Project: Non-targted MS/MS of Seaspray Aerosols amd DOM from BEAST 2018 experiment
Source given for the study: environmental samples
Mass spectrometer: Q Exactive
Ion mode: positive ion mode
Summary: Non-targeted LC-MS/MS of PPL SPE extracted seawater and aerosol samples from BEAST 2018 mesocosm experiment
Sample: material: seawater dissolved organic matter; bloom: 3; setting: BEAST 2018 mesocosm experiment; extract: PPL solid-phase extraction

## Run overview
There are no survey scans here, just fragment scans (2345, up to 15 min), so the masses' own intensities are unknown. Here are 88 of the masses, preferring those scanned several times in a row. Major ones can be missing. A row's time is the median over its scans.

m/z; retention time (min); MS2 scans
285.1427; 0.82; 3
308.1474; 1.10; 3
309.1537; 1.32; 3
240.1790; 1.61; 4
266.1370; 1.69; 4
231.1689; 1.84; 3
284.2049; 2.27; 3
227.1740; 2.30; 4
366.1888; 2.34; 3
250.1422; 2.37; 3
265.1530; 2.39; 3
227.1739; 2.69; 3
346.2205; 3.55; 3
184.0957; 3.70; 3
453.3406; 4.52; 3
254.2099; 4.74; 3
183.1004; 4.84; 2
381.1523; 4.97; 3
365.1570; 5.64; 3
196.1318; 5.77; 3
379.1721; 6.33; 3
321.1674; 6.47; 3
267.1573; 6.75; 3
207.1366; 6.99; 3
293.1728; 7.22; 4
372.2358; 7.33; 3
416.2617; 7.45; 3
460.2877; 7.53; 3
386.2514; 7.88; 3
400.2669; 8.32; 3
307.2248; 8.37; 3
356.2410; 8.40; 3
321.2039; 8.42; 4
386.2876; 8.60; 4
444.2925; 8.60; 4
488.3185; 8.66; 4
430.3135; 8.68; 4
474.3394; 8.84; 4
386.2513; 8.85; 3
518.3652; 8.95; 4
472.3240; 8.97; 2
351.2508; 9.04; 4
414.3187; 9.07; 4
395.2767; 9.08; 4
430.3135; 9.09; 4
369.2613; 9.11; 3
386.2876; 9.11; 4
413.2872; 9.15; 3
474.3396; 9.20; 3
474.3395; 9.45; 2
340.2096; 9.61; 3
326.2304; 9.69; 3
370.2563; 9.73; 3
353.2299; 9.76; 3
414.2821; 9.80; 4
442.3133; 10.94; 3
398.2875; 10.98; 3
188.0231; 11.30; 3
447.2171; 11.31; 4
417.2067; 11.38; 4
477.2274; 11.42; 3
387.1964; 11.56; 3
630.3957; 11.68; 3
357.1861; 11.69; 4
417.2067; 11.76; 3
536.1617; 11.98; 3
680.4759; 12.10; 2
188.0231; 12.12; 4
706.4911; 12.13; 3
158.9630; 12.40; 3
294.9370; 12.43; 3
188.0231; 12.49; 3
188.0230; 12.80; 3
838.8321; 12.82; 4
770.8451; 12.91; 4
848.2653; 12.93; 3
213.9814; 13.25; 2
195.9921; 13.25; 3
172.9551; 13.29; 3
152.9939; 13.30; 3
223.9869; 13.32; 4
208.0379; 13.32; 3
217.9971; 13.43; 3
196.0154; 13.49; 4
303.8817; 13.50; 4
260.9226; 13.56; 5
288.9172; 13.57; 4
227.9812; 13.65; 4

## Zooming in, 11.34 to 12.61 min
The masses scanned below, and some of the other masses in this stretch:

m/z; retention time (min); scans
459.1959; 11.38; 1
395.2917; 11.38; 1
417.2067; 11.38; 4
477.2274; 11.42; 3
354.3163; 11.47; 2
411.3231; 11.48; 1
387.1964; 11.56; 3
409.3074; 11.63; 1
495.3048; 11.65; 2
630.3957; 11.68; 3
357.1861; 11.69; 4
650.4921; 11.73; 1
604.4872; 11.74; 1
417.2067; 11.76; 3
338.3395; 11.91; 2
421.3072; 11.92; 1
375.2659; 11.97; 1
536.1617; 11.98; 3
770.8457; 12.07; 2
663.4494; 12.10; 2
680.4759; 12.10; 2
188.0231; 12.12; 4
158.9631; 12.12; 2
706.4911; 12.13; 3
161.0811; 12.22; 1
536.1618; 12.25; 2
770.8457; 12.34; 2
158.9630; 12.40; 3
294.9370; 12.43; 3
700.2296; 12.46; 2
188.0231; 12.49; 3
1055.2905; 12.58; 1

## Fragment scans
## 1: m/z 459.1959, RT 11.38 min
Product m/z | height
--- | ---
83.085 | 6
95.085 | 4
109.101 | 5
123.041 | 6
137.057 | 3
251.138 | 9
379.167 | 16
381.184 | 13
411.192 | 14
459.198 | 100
Neutral losses: CH4S to 411.192. Small ions: 109.101 C8H13+, 95.085 C7H11+, 83.085 C6H11+. Formula: undetermined. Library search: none.

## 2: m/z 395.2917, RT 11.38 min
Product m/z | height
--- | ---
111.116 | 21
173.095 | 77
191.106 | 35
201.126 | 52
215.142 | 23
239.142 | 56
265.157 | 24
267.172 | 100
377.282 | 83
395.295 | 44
Ion formula C27H39O2+; adduct and structure open. Estimated probability 1.00. Likely class: Steroids and steroid derivatives.
Assigned peaks: 111.116 C8H15+; 173.095 C12H13O+; 191.106 C12H15O2+; 201.126 C14H17O+; 215.142 C15H19O+; 239.142 C17H19O+; 265.157 C19H21O+; 267.172 C19H23O+; 377.282 C27H37O+ (H2O lost); 395.295 precursor

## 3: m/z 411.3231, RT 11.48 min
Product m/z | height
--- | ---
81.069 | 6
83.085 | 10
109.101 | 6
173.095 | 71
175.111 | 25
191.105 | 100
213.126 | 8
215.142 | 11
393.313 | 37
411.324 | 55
Ion formula C28H43O2+; adduct and structure open. Estimated probability 1.00. Likely class: Steroids and steroid derivatives.
Assigned peaks: 81.069 C6H9+; 83.085 C6H11+; 109.101 C8H13+; 173.095 C12H13O+; 175.111 C12H15O+; 191.105 C12H15O2+; 213.126 C15H17O+; 215.142 C15H19O+; 393.313 C28H41O+ (H2O lost); 411.324 precursor

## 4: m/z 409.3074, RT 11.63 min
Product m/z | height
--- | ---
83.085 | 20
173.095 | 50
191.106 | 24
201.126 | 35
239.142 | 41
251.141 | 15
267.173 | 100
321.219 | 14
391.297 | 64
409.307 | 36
Ion formula C28H41O2+; adduct and structure open. Estimated probability 0.99.
Assigned peaks: 83.085 C6H11+; 173.095 C12H13O+; 191.106 C12H15O2+; 201.126 C14H17O+; 239.142 C17H19O+; 251.141 C18H19O+; 267.173 C19H23O+; 321.219 C23H29O+ (C5H12O lost); 391.297 C28H39O+ (H2O lost); 409.307 precursor

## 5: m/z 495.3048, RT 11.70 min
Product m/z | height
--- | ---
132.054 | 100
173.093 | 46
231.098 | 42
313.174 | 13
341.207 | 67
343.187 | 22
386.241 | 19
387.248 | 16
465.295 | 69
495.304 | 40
C29H44NaO5+; most likely C29H44O5 as [M+Na]+. No structure assigned. Estimated probability 0.91.
Assigned peaks: 173.093 C10H14NaO+; 231.098 C12H16NaO3+; 341.207 C20H30NaO3+; 343.187 C19H28NaO4+; 386.241 C22H35NaO4+•; 387.248 C22H36NaO4+; 465.295 C28H42NaO4+ (CH2O lost); 495.304 precursor

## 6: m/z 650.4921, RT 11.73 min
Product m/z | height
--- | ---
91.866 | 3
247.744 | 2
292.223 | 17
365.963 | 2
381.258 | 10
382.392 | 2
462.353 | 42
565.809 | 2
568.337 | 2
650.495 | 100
C36H69NNaO7+; most likely C36H69NO7 as [M+Na]+. No structure assigned. Estimated probability 0.96. Likely class: Fatty Acyls.
Assigned peaks: 292.223 C16H31NNaO2+; 381.258 C20H38NaO5+; 462.353 C26H49NNaO4+; 650.495 precursor

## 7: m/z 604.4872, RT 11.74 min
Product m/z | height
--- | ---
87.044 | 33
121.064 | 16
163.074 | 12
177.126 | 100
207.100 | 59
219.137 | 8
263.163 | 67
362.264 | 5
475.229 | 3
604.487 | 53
C35H67NNaO5+; most likely C35H67NO5 as [M+Na]+. No structure assigned. Estimated probability 0.90. Likely class: Carboxylic acids and derivatives. This ion alone may not settle the call.
Assigned peaks: 87.044 C4H7O2+; 121.064 C8H9O+; 163.074 C10H11O2+; 177.126 C12H17O+; 207.100 C12H15O3+; 219.137 C14H19O2+; 263.163 C16H23O3+; 362.264 C20H37NNaO3+; 604.487 precursor

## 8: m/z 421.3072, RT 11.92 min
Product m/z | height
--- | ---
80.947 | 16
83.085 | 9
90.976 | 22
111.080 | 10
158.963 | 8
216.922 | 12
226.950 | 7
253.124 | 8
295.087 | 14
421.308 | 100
Small ions: 111.080 C7H11O+, 83.085 C6H11+. Formula: undetermined. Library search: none.

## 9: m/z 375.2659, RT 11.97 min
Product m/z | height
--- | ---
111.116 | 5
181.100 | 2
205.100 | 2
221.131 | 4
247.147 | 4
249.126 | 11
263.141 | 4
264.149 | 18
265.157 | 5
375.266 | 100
Ion formula probably C27H35O+. Estimated probability 0.79.
Assigned peaks: 111.116 C8H15+; 181.100 C14H13+; 205.100 C16H13+; 221.131 C17H17+; 247.147 C19H19+; 249.126 C18H17O+; 263.141 C19H19O+; 264.149 C19H20O+•; 265.157 C19H21O+; 375.266 precursor

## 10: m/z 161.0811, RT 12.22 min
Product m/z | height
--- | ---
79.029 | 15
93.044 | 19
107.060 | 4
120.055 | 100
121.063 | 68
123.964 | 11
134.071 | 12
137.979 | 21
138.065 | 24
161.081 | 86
Ion formula C8H9N4+; adduct and structure open. Estimated probability 1.00.
Assigned peaks: 79.029 C4H3N2+ (C4H6N2 lost); 93.044 C5H5N2+ (C3H4N2 lost); 107.060 C6H7N2+ (C2H2N2 lost); 120.055 C6H6N3+ (C2H3N lost); 121.063 C6H7N3+•; 134.071 C7H8N3+ (HCN lost); 161.081 precursor

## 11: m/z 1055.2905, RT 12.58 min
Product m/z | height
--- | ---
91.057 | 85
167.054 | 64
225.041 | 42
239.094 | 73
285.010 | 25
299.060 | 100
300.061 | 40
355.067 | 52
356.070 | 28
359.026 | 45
Likely siloxane background ion. Estimated probability 0.95.

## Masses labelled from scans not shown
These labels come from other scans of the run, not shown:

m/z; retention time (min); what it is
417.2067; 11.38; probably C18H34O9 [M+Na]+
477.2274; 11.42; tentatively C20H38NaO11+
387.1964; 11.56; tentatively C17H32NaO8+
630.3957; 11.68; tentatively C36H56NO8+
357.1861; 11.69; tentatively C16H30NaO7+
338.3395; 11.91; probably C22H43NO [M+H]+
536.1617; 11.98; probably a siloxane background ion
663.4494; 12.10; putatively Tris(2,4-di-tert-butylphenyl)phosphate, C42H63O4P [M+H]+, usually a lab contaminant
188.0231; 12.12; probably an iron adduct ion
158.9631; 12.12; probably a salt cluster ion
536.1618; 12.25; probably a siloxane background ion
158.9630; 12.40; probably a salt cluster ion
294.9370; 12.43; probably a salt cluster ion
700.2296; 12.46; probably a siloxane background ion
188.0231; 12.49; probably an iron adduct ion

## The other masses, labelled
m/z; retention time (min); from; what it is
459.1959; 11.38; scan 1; unassigned
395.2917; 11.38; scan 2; C27H39O2+
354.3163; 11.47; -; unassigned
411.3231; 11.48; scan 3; C28H43O2+
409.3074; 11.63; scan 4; C28H41O2+
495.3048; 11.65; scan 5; probably C29H44O5 [M+Na]+
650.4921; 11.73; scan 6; probably C36H69NO7 [M+Na]+
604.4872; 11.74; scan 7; probably C35H67NO5 [M+Na]+
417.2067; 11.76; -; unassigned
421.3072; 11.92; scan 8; unassigned
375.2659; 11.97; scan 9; tentatively C27H35O+
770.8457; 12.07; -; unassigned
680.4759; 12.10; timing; probably [M+NH4]+ of the molecule that gives 663.4494 (putatively Tris(2,4-di-tert-butylphenyl)phosphate), usually a lab contaminant
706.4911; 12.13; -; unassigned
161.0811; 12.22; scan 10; C8H9N4+
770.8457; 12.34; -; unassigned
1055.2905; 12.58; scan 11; probably a siloxane background ion

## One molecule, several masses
- At 12.10 min, 2 masses probably come from one molecule, putatively Tris(2,4-di-tert-butylphenyl)phosphate (C42H63O4P), usually a lab contaminant: 663.4494 [M+H]+ and 680.4759 [M+NH4]+.